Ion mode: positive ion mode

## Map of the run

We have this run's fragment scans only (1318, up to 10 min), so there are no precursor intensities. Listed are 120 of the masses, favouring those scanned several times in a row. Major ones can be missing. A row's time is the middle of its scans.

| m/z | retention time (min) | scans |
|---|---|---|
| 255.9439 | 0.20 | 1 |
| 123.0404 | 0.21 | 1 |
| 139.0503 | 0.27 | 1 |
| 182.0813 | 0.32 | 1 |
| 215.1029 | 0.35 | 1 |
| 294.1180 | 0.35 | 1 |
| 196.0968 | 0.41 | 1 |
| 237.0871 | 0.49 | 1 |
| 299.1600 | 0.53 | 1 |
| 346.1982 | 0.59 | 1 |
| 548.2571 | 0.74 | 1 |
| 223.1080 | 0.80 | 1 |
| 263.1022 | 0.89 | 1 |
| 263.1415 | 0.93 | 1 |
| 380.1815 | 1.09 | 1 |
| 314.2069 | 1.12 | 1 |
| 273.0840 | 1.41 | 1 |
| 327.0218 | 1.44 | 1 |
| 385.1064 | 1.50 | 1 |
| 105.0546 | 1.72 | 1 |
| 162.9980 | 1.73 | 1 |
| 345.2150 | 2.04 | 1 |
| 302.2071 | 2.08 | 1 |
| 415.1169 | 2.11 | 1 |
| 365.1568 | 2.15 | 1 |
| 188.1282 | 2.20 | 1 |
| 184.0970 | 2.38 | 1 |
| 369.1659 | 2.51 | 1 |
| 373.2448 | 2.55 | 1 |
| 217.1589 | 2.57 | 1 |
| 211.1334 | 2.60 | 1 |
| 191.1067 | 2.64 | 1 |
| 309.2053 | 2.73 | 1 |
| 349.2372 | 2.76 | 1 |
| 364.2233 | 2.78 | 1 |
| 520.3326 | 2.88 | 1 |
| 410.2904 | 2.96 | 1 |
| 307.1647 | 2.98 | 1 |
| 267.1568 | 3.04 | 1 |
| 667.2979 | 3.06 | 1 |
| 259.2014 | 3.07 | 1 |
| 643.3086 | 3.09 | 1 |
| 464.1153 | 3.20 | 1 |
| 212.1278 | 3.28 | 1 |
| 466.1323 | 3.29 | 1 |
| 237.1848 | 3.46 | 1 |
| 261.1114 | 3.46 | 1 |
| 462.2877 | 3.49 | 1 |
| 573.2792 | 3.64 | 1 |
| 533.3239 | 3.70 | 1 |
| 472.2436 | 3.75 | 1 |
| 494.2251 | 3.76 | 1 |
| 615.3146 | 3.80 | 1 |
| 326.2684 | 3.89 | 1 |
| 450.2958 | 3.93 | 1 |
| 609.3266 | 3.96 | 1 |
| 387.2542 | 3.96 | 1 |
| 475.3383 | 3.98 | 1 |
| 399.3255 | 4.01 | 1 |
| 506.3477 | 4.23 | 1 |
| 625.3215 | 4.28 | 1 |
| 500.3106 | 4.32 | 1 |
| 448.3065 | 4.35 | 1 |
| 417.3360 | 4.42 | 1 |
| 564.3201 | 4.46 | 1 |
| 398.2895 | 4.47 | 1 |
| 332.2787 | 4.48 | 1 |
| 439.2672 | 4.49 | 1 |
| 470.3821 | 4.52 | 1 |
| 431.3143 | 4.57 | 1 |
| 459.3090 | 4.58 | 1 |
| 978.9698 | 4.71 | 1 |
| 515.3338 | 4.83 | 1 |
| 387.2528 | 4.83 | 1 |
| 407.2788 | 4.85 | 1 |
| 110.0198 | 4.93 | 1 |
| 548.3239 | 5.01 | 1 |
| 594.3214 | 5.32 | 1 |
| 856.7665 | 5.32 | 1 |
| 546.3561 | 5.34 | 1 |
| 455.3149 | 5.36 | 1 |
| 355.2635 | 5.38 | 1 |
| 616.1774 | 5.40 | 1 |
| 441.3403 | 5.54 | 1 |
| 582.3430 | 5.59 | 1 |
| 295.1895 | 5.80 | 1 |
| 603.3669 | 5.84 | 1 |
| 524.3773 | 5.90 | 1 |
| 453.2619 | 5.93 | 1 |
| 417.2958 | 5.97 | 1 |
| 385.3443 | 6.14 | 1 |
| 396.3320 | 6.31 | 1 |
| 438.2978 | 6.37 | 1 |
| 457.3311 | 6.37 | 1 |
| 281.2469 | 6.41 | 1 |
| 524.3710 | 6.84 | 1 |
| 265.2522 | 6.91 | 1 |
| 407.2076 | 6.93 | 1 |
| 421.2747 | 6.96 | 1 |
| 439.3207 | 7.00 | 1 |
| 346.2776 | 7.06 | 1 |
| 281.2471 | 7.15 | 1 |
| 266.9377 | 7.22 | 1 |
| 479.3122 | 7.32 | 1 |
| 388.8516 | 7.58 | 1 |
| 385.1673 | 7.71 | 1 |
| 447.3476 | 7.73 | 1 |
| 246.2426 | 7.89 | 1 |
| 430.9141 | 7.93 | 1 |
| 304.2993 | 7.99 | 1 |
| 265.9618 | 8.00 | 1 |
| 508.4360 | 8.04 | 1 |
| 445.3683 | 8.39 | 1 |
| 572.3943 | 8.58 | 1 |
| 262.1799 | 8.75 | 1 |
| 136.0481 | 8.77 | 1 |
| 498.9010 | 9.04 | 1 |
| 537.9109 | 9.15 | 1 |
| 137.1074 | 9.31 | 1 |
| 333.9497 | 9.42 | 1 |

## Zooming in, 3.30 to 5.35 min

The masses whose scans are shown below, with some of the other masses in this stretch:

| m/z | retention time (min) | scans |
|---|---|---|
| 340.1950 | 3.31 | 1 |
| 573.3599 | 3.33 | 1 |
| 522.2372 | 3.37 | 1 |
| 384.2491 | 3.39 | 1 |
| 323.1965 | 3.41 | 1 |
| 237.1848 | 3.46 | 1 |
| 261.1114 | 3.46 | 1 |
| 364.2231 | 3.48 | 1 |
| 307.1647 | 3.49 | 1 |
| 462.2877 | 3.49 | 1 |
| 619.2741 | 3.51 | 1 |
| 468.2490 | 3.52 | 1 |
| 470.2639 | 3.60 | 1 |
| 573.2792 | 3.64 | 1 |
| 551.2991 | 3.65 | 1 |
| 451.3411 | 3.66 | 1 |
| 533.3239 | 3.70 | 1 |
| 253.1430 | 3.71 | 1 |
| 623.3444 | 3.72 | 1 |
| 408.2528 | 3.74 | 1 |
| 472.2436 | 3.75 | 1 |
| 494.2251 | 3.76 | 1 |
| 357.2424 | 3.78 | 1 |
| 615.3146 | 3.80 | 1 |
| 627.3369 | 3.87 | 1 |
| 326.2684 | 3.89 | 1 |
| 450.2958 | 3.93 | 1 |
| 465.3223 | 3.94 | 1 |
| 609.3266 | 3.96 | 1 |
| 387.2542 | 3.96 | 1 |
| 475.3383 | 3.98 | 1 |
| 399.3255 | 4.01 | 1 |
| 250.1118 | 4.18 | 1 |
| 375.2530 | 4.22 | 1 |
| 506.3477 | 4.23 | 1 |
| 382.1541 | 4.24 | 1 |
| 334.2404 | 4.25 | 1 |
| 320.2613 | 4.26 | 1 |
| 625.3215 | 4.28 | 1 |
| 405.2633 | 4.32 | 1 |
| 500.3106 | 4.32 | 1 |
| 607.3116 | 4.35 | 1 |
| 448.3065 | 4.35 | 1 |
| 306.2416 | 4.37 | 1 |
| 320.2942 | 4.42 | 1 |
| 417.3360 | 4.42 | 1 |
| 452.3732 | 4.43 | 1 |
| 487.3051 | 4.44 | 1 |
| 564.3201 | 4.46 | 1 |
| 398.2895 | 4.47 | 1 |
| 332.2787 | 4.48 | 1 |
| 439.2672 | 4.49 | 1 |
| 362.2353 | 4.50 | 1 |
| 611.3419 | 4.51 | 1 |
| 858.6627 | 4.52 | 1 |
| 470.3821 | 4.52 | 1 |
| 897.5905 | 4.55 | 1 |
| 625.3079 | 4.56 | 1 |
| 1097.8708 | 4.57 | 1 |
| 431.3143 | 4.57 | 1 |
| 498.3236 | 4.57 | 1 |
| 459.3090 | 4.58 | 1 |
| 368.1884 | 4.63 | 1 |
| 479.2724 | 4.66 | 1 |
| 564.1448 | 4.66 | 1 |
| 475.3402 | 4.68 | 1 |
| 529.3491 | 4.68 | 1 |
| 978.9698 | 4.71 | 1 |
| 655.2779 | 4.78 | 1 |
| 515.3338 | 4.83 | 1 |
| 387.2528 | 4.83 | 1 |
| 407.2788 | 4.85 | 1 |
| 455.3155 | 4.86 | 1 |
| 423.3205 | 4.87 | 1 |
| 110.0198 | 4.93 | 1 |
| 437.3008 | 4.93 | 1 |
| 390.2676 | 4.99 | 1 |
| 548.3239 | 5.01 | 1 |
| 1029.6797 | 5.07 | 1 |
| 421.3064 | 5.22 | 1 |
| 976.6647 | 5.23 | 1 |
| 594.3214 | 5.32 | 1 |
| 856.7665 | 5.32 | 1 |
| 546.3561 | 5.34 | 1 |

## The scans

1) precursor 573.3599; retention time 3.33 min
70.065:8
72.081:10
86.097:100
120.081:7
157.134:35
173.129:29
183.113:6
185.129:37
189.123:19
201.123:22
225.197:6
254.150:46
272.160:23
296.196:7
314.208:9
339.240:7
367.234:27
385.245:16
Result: C26H49N6O8+; most likely C26H48N6O8 as [M+H]+. No structure assigned. (p = 1.00).
Peak assignments:
- m/z 70.065 C4H8N+
- m/z 72.081 C4H10N+
- m/z 86.097 C5H12N+
- m/z 120.081 C8H10N+
- m/z 157.134 C8H17N2O+
- m/z 173.129 C8H17N2O2+
- m/z 183.113 C9H15N2O2+
- m/z 185.129 C9H17N2O2+
- m/z 189.123 C8H17N2O3+
- m/z 201.123 C9H17N2O3+
- m/z 225.197 C13H25N2O+
- m/z 254.150 C12H20N3O3+
- m/z 272.160 C12H22N3O4+
- m/z 314.208 C15H28N3O4+
- m/z 339.240 C17H31N4O3+
- m/z 385.245 C18H33N4O5+

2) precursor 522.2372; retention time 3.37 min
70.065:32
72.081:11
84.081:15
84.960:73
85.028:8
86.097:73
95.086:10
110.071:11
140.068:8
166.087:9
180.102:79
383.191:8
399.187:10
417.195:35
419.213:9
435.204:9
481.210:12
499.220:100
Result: Small ions: 110.071 C5H8N3+, 95.086 C7H11+, 86.097 C5H12N+, 85.028 C4H5O2+, 84.081 C5H10N+, 72.081 C4H10N+, 70.065 C4H8N+. Often a marker: 86.097 (leucine or isoleucine immonium), 70.065 (proline immonium); isomers are possible. Formula: undetermined. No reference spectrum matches.

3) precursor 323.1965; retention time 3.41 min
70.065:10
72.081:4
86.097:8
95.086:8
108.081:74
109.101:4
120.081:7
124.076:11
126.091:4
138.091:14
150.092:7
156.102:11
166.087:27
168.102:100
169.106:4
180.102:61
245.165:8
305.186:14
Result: Best ion formula, uncertain: C17H27N2O4+. (p = 0.64).
Peak assignments:
- m/z 70.065 C4H8N+
- m/z 72.081 C4H10N+
- m/z 86.097 C5H12N+
- m/z 95.086 C7H11+
- m/z 108.081 C7H10N+
- m/z 120.081 C8H10N+
- m/z 124.076 C7H10NO+
- m/z 138.091 C8H12NO+
- m/z 150.092 C9H12NO+
- m/z 156.102 C8H14NO2+
- m/z 166.087 C9H12NO2+
- m/z 168.102 C9H14NO2+
- m/z 180.102 C10H14NO2+
- m/z 245.165 C15H21N2O+
- m/z 305.186 C17H25N2O3+

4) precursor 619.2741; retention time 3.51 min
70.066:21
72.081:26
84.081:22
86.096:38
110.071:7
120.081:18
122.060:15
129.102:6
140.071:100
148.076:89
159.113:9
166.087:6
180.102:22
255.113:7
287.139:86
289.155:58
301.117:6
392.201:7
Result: C33H39N4O8+; most likely C33H38N4O8 as [M+H]+. No structure assigned. (p = 0.88).
Ranked candidates for C33H38N4O8 [M+H]+:
- C=CC1=C(C)C(Cc2[nH]c(C3c4[nH]c(CC5NC(=O)C(C)=C5CCO)c(C)c4C(=O)C3C(=O)O)c(CCC(=O)O)c2C)NC1=O (in silico) (19%)
- none of these (81%)
Peak assignments:
- m/z 70.066 C4H8N+
- m/z 72.081 C4H10N+
- m/z 84.081 C5H10N+
- m/z 86.096 C5H12N+
- m/z 110.071 C5H8N3+
- m/z 120.081 C8H10N+
- m/z 122.060 C7H8NO+
- m/z 129.102 C6H13N2O+
- m/z 140.071 C7H10NO2+
- m/z 148.076 C9H10NO+
- m/z 159.113 C7H15N2O2+
- m/z 166.087 C9H12NO2+
- m/z 180.102 C10H14NO2+
- m/z 255.113 C15H15N2O2+
- m/z 287.139 C16H19N2O3+
- m/z 289.155 C16H21N2O3+
- m/z 301.117 C16H17N2O4+
- m/z 392.201 C28H26NO+

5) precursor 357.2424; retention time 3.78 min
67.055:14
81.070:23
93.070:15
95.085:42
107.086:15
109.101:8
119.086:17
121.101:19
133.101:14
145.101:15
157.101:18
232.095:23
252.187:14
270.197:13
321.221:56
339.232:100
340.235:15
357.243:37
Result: Composition C23H33O3+; not identified further. (p = 0.99).
Ranked candidates:
- CC12CCC(O)CC1CC(=O)C1C2CC(O)C2(C)C(CCCC(=O)O)CCC12 as [M+H-2H2O]+ (21%)
- CC(CC(=O)O)C1CCC2C3C(=O)CC4CC(O)CCC4(C)C3CC(O)C12C as [M+H-2H2O]+ (14%)
- Calcitroate, C=C1C(=CC=C2CCCC3(C)C2CCC3C(C)CC(=O)O)CC(O)CC1O as [M+H-H2O]+ (9%)
- Digitoxigenin, CC12CCC(O)CC1CCC1C2CCC2(C)C(C3=CC(=O)OC3)CCC12O as [M+H-H2O]+ (7%)
- none of these (49%)
Peak assignments:
- m/z 67.055 C5H7+
- m/z 81.070 C6H9+
- m/z 93.070 C7H9+
- m/z 95.085 C7H11+
- m/z 107.086 C8H11+
- m/z 109.101 C8H13+
- m/z 119.086 C9H11+
- m/z 121.101 C9H13+
- m/z 133.101 C10H13+
- m/z 145.101 C11H13+
- m/z 157.101 C12H13+
- m/z 252.187 C19H24+•
- m/z 270.197 C19H26O+•
- m/z 321.221 C23H29O+
- m/z 339.232 C23H31O2+
- m/z 357.243 C23H33O3+ (precursor)

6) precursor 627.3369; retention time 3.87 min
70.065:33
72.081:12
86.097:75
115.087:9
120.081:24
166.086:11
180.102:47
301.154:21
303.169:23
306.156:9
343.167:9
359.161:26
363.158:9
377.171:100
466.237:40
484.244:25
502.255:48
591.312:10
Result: C33H47N4O8+; most likely C33H46N4O8 as [M+H]+. No structure assigned. (p = 0.92).
Peak assignments:
- m/z 70.065 C4H8N+
- m/z 72.081 C4H10N+
- m/z 86.097 C5H12N+
- m/z 115.087 C5H11N2O+
- m/z 120.081 C8H10N+
- m/z 166.086 C9H12NO2+
- m/z 180.102 C10H14NO2+
- m/z 301.154 C17H21N2O3+
- m/z 303.169 C17H23N2O3+
- m/z 306.156 C13H24NO7+
- m/z 343.167 C19H23N2O4+
- m/z 359.161 C19H23N2O5+
- m/z 377.171 C19H25N2O6+
- m/z 466.237 C31H32NO3+
- m/z 484.244 C26H34N3O6+
- m/z 502.255 C26H36N3O7+

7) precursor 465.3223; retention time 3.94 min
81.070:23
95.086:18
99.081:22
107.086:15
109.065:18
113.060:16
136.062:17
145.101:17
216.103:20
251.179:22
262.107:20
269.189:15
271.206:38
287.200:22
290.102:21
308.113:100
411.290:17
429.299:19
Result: Best ion formula, uncertain: C27H45O6+. (p = 0.74).
Peak assignments:
- m/z 81.070 C6H9+
- m/z 95.086 C7H11+
- m/z 99.081 C6H11O+
- m/z 107.086 C8H11+
- m/z 109.065 C7H9O+
- m/z 113.060 C6H9O2+
- m/z 145.101 C11H13+
- m/z 251.179 C19H23+
- m/z 271.206 C19H27O+
- m/z 287.200 C19H27O2+
- m/z 411.290 C27H39O3+
- m/z 429.299 C27H41O4+

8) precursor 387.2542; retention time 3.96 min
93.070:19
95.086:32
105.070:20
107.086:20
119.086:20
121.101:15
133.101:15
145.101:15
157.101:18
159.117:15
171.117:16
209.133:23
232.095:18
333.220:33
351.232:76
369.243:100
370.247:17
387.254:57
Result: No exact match. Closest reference: Gitoxigenin, CC12CCC(O)CC1CCC1C2CCC2(C)C(C3=CC(=O)OC3)C(O)CC12O ([M+H-H2O]+ 373.2373), shifted by +14.0157 (+CH2). Ion formula C24H35O4+. The scaffold is a hypothesis.
Peak assignments:
- m/z 93.070 C7H9+
- m/z 95.086 C7H11+
- m/z 105.070 C8H9+
- m/z 107.086 C8H11+
- m/z 119.086 C9H11+
- m/z 121.101 C9H13+
- m/z 133.101 C10H13+
- m/z 145.101 C11H13+
- m/z 157.101 C12H13+
- m/z 159.117 C12H15+
- m/z 171.117 C13H15+
- m/z 209.133 C16H17+
- m/z 333.220 C24H29O+
- m/z 351.232 C24H31O2+
- m/z 369.243 C24H33O3+
- m/z 387.254 C24H35O4+ (precursor)

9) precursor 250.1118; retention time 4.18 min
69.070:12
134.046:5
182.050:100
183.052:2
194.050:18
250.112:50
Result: Composition C11H16N5S+; not identified further. (p = 1.00).
Peak assignments:
- m/z 69.070 C5H9+
- m/z 134.046 C5H4N5+
- m/z 182.050 C6H8N5S+
- m/z 194.050 C7H8N5S+
- m/z 250.112 C11H16N5S+ (precursor)

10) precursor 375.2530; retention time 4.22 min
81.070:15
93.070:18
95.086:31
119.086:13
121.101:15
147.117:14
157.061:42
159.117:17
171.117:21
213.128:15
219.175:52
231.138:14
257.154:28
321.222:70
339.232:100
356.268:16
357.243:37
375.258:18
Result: Composition C23H35O4+; not identified further. (p = 1.00). Class: Steroids and steroid derivatives.
Peak assignments:
- m/z 81.070 C6H9+
- m/z 93.070 C7H9+
- m/z 95.086 C7H11+
- m/z 119.086 C9H11+
- m/z 121.101 C9H13+
- m/z 147.117 C11H15+
- m/z 159.117 C12H15+
- m/z 171.117 C13H15+
- m/z 213.128 C15H17O+
- m/z 219.175 C15H23O+
- m/z 231.138 C15H19O2+
- m/z 257.154 C17H21O2+
- m/z 321.222 C23H29O+
- m/z 339.232 C23H31O2+
- m/z 357.243 C23H33O3+

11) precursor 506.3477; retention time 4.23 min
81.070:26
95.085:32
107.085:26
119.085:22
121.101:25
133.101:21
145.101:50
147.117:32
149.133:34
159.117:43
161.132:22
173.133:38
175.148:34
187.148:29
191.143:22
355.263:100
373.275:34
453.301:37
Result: Composition C29H48NO6+; not identified further. (p = 1.00).
Peak assignments:
- m/z 81.070 C6H9+
- m/z 95.085 C7H11+
- m/z 107.085 C8H11+
- m/z 119.085 C9H11+
- m/z 121.101 C9H13+
- m/z 133.101 C10H13+
- m/z 145.101 C11H13+
- m/z 147.117 C11H15+
- m/z 149.133 C11H17+
- m/z 159.117 C12H15+
- m/z 161.132 C12H17+
- m/z 173.133 C13H17+
- m/z 175.148 C13H19+
- m/z 187.148 C14H19+
- m/z 191.143 C13H19O+
- m/z 355.263 C24H35O2+
- m/z 373.275 C24H37O3+
- m/z 453.301 C29H41O4+

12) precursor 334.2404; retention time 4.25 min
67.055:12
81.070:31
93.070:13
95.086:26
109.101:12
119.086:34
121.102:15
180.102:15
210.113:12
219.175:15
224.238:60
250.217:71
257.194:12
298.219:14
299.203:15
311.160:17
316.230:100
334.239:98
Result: Precursor loses H2O to 316.230, H2O + NH3 to 299.203, 2 H2O to 298.219. Formula candidates: C17H36NO3S+ 0.63. Top candidate: [M+H]+ of C17H35NO3S. If C17H36NO3S+: peaks explained: 316.230 C17H34NO2S+, 299.203 C17H31O2S+, 298.219 C17H32NOS+, 257.194 C15H29OS+, 250.217 C16H28NO+, 224.238 C15H30N+, 219.175 C15H23O+, 121.102 C9H13+, 119.086 C9H11+, 109.101 C8H13+, 95.086 C7H11+, 93.070 C7H9+, 81.070 C6H9+, 67.055 C5H7+. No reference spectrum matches.

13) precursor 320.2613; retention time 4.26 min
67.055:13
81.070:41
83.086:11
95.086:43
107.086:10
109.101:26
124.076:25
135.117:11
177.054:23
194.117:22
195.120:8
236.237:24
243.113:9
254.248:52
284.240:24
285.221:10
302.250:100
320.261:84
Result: Best ion formula, uncertain: C17H38NO2S+. (p = 0.57).
Peak assignments:
- m/z 67.055 C5H7+
- m/z 81.070 C6H9+
- m/z 83.086 C6H11+
- m/z 95.086 C7H11+
- m/z 107.086 C8H11+
- m/z 109.101 C8H13+
- m/z 135.117 C10H15+
- m/z 236.237 C16H30N+
- m/z 254.248 C16H32NO+
- m/z 284.240 C17H34NS+
- m/z 302.250 C17H36NOS+
- m/z 320.261 C17H38NO2S+ (precursor)

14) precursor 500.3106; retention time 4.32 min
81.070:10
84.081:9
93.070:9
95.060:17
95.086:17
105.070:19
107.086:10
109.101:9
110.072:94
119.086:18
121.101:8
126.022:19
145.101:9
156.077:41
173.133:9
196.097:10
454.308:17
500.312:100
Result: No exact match. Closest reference: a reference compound, CC(CCC(=O)O)C1CCC2C3C(O)CC4CC(NC(Cc5cnc[nH]5)C(=O)O)CCC4(C)C3CCC12C ([M+H]+ 530.3588), shifted by -30.0470 (-C2H6). That gives C28H41N3O5 ([M+H]+). The formula is firmer than the structure.
Peak assignments:
- m/z 81.070 C6H9+
- m/z 93.070 C7H9+
- m/z 95.060 C5H7N2+
- m/z 95.086 C7H11+
- m/z 105.070 C8H9+
- m/z 107.086 C8H11+
- m/z 109.101 C8H13+
- m/z 110.072 C5H8N3+
- m/z 119.086 C9H11+
- m/z 121.101 C9H13+
- m/z 145.101 C11H13+
- m/z 156.077 C6H10N3O2+
- m/z 173.133 C13H17+
- m/z 454.308 C27H40N3O3+
- m/z 500.312 C28H42N3O5+ (precursor)

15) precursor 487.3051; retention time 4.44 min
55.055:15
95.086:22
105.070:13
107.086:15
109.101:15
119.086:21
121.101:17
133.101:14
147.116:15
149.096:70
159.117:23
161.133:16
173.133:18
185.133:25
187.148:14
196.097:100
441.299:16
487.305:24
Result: Composition C29H43O6+; not identified further. (p = 1.00).
Peak assignments:
- m/z 55.055 C4H7+
- m/z 95.086 C7H11+
- m/z 105.070 C8H9+
- m/z 107.086 C8H11+
- m/z 109.101 C8H13+
- m/z 119.086 C9H11+
- m/z 121.101 C9H13+
- m/z 133.101 C10H13+
- m/z 147.116 C11H15+
- m/z 149.096 C10H13O+
- m/z 159.117 C12H15+
- m/z 161.133 C12H17+
- m/z 173.133 C13H17+
- m/z 185.133 C14H17+
- m/z 187.148 C14H19+
- m/z 441.299 C28H41O4+
- m/z 487.305 C29H43O6+ (precursor)

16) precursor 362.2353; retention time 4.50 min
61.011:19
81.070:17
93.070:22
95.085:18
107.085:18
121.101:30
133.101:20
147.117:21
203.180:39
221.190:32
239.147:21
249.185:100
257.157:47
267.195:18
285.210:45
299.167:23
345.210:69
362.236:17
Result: Best ion formula, uncertain: C18H36NO4S+. (p = 0.78).
Peak assignments:
- m/z 61.011 C2H5S+
- m/z 81.070 C6H9+
- m/z 93.070 C7H9+
- m/z 95.085 C7H11+
- m/z 107.085 C8H11+
- m/z 121.101 C9H13+
- m/z 133.101 C10H13+
- m/z 147.117 C11H15+
- m/z 203.180 C15H23+
- m/z 221.190 C15H25O+
- m/z 249.185 C16H25O2+
- m/z 257.157 C14H25O2S+
- m/z 267.195 C16H27O3+
- m/z 299.167 C16H27O3S+
- m/z 345.210 C18H33O4S+
- m/z 362.236 C18H36NO4S+ (precursor)

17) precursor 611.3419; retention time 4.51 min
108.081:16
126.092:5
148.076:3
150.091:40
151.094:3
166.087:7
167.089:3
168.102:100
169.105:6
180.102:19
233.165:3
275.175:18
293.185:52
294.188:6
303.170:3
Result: Best ion formula, uncertain: C33H47N4O7+. (p = 0.85). Class: Tetrapyrroles and derivatives.
Peak assignments:
- m/z 108.081 C7H10N+
- m/z 126.092 C7H12NO+
- m/z 150.091 C9H12NO+
- m/z 166.087 C9H12NO2+
- m/z 168.102 C9H14NO2+
- m/z 180.102 C10H14NO2+
- m/z 275.175 C16H23N2O2+
- m/z 293.185 C16H25N2O3+

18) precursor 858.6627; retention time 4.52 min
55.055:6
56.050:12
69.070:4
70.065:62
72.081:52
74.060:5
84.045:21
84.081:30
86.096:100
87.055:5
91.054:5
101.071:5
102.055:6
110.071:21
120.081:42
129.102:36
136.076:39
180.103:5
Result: Small ions: 136.076 C8H10NO+, 129.102 C6H13N2O+, 120.081 C8H10N+, 110.071 C5H8N3+, 102.055 C4H8NO2+, 101.071 C4H9N2O+, 87.055 C3H7N2O+, 86.096 C5H12N+, 84.081 C5H10N+, 84.045 C4H6NO+, 72.081 C4H10N+, 70.065 C4H8N+, 56.050 C3H6N+, 55.055 C4H7+. Often a marker: 136.076 (tyrosine immonium), 120.081 (phenylalanine immonium), 110.071 (histidine immonium); isomers are possible. Formula: undetermined. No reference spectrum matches.

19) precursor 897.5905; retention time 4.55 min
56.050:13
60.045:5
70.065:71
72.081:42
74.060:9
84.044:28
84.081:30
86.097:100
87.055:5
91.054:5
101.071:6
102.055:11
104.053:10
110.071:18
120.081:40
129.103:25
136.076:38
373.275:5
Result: Small ions: 136.076 C8H10NO+, 129.103 C6H13N2O+, 120.081 C8H10N+, 110.071 C5H8N3+, 102.055 C4H8NO2+, 101.071 C4H9N2O+, 87.055 C3H7N2O+, 86.097 C5H12N+, 84.081 C5H10N+, 84.044 C4H6NO+, 74.060 C3H8NO+, 72.081 C4H10N+, 70.065 C4H8N+, 60.045 C2H6NO+, 56.050 C3H6N+. Often a marker: 136.076 (tyrosine immonium), 120.081 (phenylalanine immonium), 110.071 (histidine immonium); isomers are possible. Formula: undetermined. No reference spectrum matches.

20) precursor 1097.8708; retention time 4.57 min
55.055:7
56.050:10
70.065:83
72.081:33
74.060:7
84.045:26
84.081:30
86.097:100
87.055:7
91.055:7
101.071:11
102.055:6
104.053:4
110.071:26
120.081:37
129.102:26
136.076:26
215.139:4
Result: Small ions: 136.076 C8H10NO+, 129.102 C6H13N2O+, 120.081 C8H10N+, 110.071 C5H8N3+, 102.055 C4H8NO2+, 101.071 C4H9N2O+, 91.055 C7H7+, 87.055 C3H7N2O+, 86.097 C5H12N+, 84.081 C5H10N+, 84.045 C4H6NO+, 74.060 C3H8NO+, 72.081 C4H10N+, 70.065 C4H8N+, 56.050 C3H6N+, 55.055 C4H7+. Often a marker: 136.076 (tyrosine immonium), 120.081 (phenylalanine immonium), 110.071 (histidine immonium); isomers are possible. Formula: undetermined. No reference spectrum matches.

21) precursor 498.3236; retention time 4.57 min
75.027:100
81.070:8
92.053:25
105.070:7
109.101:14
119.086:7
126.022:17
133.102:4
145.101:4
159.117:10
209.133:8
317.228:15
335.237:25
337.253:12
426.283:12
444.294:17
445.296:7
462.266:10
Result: C27H48NO5S+; most likely C27H47NO5S as [M+H]+. No structure assigned. (p = 0.94).
Ranked candidates for C27H47NO5S [M+H]+:
- CSCCNC(=O)CCC(C)C1CCC2C3C(O)C(O)C4CC(O)CCC4(C)C3CC(O)C12C (in silico) (12%)
- CSCCNC(=O)CCC(C)C1CCC2C3C(O)CC4(O)CC(O)CCC4(C)C3CC(O)C12C (in silico) (4%)
- none of these (84%)
Peak assignments:
- m/z 75.027 C3H7S+
- m/z 81.070 C6H9+
- m/z 92.053 C3H10NS+
- m/z 105.070 C8H9+
- m/z 109.101 C8H13+
- m/z 119.086 C9H11+
- m/z 126.022 C2H8NO3S+
- m/z 133.102 C10H13+
- m/z 145.101 C11H13+
- m/z 159.117 C12H15+
- m/z 209.133 C16H17+
- m/z 317.228 C24H29+
- m/z 335.237 C24H31O+
- m/z 337.253 C24H33O+
- m/z 426.283 C27H40NOS+
- m/z 444.294 C27H42NO2S+

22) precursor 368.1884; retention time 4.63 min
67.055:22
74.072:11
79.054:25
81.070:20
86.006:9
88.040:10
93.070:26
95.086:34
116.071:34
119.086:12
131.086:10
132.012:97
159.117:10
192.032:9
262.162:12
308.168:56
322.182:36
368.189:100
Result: C19H30NO4S+; most likely C19H29NO4S as [M+H]+. No structure assigned. (p = 0.89).
Peak assignments:
- m/z 67.055 C5H7+
- m/z 79.054 C6H7+
- m/z 81.070 C6H9+
- m/z 86.006 C3H4NS+
- m/z 88.040 C3H6NO2+
- m/z 93.070 C7H9+
- m/z 95.086 C7H11+
- m/z 116.071 C5H10NO2+
- m/z 119.086 C9H11+
- m/z 131.086 C10H11+
- m/z 132.012 C4H6NO2S+
- m/z 159.117 C12H15+
- m/z 192.032 C6H10NO4S+
- m/z 262.162 C16H24NS+
- m/z 308.168 C17H26NO2S+
- m/z 322.182 C18H28NO2S+
- m/z 368.189 C19H30NO4S+ (precursor)

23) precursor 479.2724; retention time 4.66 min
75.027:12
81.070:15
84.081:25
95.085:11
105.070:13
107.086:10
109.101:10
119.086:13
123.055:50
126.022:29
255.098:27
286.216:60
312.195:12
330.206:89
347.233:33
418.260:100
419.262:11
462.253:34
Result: Best ion formula, uncertain: C25H39N2O7+. (p = 0.74).
Peak assignments:
- m/z 81.070 C6H9+
- m/z 84.081 C5H10N+
- m/z 95.085 C7H11+
- m/z 105.070 C8H9+
- m/z 107.086 C8H11+
- m/z 109.101 C8H13+
- m/z 119.086 C9H11+
- m/z 123.055 C6H7N2O+
- m/z 255.098 C11H15N2O5+
- m/z 286.216 C19H28NO+
- m/z 312.195 C20H26NO2+
- m/z 330.206 C20H28NO3+
- m/z 347.233 C20H31N2O3+
- m/z 418.260 C24H36NO5+

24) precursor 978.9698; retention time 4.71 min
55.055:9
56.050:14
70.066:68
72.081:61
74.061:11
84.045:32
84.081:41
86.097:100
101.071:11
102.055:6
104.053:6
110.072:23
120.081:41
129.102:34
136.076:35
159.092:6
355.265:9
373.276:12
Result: Small ions: 159.092 C10H11N2+, 136.076 C8H10NO+, 120.081 C8H10N+, 102.055 C4H8NO2+, 101.071 C4H9N2O+, 86.097 C5H12N+, 84.081 C5H10N+, 84.045 C4H6NO+, 74.061 C3H8NO+, 72.081 C4H10N+, 70.066 C4H8N+, 56.050 C3H6N+, 55.055 C4H7+. Often a marker: 136.076 (tyrosine immonium), 120.081 (phenylalanine immonium), 86.097 (leucine or isoleucine immonium); isomers are possible. Formula: undetermined. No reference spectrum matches.

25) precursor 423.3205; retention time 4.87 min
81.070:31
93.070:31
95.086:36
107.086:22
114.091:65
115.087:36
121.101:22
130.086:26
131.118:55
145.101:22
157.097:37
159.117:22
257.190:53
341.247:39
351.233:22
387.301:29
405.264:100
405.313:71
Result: Small ions: 159.117 C12H15+, 157.097 C7H13N2O2+, 145.101 C11H13+, 131.118 C6H15N2O+, 130.086 C6H12NO2+, 121.101 C9H13+, 115.087 C5H11N2O+, 114.091 C6H12NO+, 107.086 C8H11+, 95.086 C7H11+, 93.070 C7H9+, 81.070 C6H9+. Formula: undetermined. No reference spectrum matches.

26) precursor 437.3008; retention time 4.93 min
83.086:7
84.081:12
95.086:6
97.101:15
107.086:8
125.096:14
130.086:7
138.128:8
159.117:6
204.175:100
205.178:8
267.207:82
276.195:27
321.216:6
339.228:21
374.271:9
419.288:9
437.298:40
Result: Best ion formula, uncertain: C24H41N2O5+. (p = 0.64).
Peak assignments:
- m/z 83.086 C6H11+
- m/z 84.081 C5H10N+
- m/z 95.086 C7H11+
- m/z 97.101 C7H13+
- m/z 107.086 C8H11+
- m/z 125.096 C8H13O+
- m/z 130.086 C6H12NO2+
- m/z 138.128 C9H16N+
- m/z 159.117 C12H15+
- m/z 204.175 C14H22N+
- m/z 267.207 C15H27N2O2+
- m/z 276.195 C17H26NO2+
- m/z 339.228 C18H31N2O4+
- m/z 374.271 C23H36NO3+
- m/z 437.298 C24H41N2O5+ (precursor)

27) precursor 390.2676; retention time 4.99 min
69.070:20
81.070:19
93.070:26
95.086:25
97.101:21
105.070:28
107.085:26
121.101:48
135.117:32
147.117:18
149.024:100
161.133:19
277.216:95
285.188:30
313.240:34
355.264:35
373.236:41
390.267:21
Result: Formula candidates: C20H40NO4S+ 0.79. Top candidate: [M+H]+ of C20H39NO4S. If C20H40NO4S+: fragment formulas: 285.188 C16H29O2S+, 277.216 C18H29O2+, 161.133 C12H17+, 147.117 C11H15+, 135.117 C10H15+, 121.101 C9H13+, 107.085 C8H11+, 105.070 C8H9+, 97.101 C7H13+, 95.086 C7H11+, 93.070 C7H9+, 81.070 C6H9+, 69.070 C5H9+. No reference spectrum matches.

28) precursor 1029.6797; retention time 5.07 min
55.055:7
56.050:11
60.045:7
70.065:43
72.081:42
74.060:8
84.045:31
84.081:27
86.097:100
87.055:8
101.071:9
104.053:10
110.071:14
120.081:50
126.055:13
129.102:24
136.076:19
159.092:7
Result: Small ions: 159.092 C10H11N2+, 136.076 C8H10NO+, 129.102 C6H13N2O+, 126.055 C6H8NO2+, 120.081 C8H10N+, 110.071 C5H8N3+, 101.071 C4H9N2O+, 87.055 C3H7N2O+, 86.097 C5H12N+, 84.081 C5H10N+, 84.045 C4H6NO+, 74.060 C3H8NO+, 72.081 C4H10N+, 70.065 C4H8N+, 60.045 C2H6NO+, 56.050 C3H6N+, 55.055 C4H7+. Often a marker: 136.076 (tyrosine immonium), 120.081 (phenylalanine immonium), 86.097 (leucine or isoleucine immonium); isomers are possible. Formula: undetermined. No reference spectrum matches.

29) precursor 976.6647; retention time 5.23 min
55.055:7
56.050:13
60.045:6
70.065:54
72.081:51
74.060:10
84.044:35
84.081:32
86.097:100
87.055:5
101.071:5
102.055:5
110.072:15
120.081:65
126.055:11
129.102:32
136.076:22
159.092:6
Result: Small ions: 159.092 C10H11N2+, 136.076 C8H10NO+, 129.102 C6H13N2O+, 126.055 C6H8NO2+, 120.081 C8H10N+, 102.055 C4H8NO2+, 101.071 C4H9N2O+, 87.055 C3H7N2O+, 86.097 C5H12N+, 84.081 C5H10N+, 84.044 C4H6NO+, 74.060 C3H8NO+, 72.081 C4H10N+, 70.065 C4H8N+, 60.045 C2H6NO+, 56.050 C3H6N+, 55.055 C4H7+. Often a marker: 136.076 (tyrosine immonium), 120.081 (phenylalanine immonium), 86.097 (leucine or isoleucine immonium); isomers are possible. Formula: undetermined. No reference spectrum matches.

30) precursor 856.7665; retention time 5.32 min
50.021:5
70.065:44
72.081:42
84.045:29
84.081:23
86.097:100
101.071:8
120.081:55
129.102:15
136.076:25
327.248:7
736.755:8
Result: Small ions: 136.076 C8H10NO+, 129.102 C6H13N2O+, 120.081 C8H10N+, 101.071 C4H9N2O+, 86.097 C5H12N+, 84.081 C5H10N+, 84.045 C4H6NO+, 72.081 C4H10N+, 70.065 C4H8N+. Often a marker: 136.076 (tyrosine immonium), 120.081 (phenylalanine immonium), 86.097 (leucine or isoleucine immonium); isomers are possible. Formula: undetermined. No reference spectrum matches.

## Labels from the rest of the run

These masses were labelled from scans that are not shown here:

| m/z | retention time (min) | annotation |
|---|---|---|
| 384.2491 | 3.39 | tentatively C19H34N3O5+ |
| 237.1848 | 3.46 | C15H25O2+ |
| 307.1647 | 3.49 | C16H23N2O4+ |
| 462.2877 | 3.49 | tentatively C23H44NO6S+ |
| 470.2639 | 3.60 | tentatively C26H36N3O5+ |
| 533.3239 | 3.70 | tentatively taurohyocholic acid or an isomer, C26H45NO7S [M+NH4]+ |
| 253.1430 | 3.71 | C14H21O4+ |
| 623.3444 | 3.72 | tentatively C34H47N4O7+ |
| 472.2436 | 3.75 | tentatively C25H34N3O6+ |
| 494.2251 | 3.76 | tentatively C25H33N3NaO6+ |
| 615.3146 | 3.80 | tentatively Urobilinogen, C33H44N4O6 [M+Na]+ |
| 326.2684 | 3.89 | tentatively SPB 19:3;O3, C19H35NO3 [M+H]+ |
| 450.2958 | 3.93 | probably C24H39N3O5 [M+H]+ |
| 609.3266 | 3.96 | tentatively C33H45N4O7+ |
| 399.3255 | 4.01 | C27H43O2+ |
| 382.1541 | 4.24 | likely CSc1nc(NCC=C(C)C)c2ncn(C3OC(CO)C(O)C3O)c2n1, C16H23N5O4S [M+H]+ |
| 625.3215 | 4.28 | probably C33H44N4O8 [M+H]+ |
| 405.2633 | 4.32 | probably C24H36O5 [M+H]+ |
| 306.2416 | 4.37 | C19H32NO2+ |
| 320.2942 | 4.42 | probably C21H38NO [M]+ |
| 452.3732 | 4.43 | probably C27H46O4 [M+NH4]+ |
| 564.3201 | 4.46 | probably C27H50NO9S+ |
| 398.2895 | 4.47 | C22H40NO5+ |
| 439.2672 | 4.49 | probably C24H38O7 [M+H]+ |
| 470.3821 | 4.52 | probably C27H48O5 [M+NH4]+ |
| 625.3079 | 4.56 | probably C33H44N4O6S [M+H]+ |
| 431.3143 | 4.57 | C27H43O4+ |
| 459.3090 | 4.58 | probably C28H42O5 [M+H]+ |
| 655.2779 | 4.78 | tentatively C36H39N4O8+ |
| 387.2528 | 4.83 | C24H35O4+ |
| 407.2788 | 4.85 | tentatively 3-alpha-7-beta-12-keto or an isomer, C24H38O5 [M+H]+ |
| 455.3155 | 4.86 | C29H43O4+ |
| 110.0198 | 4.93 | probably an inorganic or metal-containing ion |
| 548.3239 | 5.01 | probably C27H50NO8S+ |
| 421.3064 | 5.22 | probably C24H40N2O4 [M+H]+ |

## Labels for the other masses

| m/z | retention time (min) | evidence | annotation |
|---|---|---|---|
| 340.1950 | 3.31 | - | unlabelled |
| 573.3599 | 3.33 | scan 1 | probably C26H48N6O8 [M+H]+ |
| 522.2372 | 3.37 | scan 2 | unlabelled |
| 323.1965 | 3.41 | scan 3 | tentatively C17H27N2O4+ |
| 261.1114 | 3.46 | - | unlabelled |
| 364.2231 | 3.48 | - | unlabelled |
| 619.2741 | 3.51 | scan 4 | probably C33H38N4O8 [M+H]+ |
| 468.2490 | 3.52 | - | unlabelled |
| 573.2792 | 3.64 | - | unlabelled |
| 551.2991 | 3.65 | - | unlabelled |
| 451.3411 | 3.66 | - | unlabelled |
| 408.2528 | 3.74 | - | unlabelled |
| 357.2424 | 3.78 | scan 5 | C23H33O3+ |
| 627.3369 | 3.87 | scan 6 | probably C33H46N4O8 [M+H]+ |
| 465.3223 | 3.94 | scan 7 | tentatively C27H45O6+ |
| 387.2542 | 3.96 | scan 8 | C24H35O4+ |
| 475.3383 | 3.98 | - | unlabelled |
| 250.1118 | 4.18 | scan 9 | C11H16N5S+ |
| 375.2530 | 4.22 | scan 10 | C23H35O4+ |
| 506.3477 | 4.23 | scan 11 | C29H48NO6+ |
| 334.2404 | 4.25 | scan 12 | unlabelled |
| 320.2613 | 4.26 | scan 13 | tentatively C17H38NO2S+ |
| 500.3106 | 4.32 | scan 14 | probably C28H41N3O5 [M+H]+ |
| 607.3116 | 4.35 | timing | probably [M+H-H2O]+ of the molecule that gives 625.3215 (C33H44N4O8) |
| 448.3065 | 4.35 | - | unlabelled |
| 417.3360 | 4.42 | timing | probably [M+H-H2O]+ of the molecule that gives 452.3732 (C27H46O4) |
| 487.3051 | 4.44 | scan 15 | C29H43O6+ |
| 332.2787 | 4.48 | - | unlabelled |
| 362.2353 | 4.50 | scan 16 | tentatively C18H36NO4S+ |
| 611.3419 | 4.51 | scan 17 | tentatively C33H47N4O7+ |
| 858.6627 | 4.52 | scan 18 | unlabelled |
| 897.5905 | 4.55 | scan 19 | unlabelled |
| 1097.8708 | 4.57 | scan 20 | unlabelled |
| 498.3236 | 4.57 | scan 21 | probably C27H47NO5S [M+H]+ |
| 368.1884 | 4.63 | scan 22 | probably C19H29NO4S [M+H]+ |
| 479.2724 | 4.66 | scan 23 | tentatively C25H39N2O7+ |
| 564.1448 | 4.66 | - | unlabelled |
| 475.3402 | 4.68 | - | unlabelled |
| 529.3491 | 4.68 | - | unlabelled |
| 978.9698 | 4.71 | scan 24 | unlabelled |
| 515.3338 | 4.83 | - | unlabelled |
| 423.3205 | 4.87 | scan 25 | unlabelled |
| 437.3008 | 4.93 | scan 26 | tentatively C24H41N2O5+ |
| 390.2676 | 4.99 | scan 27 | unlabelled |
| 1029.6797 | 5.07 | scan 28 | unlabelled |
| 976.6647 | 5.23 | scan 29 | unlabelled |
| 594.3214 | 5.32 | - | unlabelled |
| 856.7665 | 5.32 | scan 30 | unlabelled |
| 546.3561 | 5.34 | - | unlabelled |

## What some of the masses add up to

- At 4.28 min, 2 masses probably come from one molecule, C33H44N4O8: 625.3215 [M+H]+ and 607.3116 [M+H-H2O]+.
- At 4.43 min, 2 masses probably come from one molecule, C27H46O4: 452.3732 [M+NH4]+ and 417.3360 [M+H-H2O]+.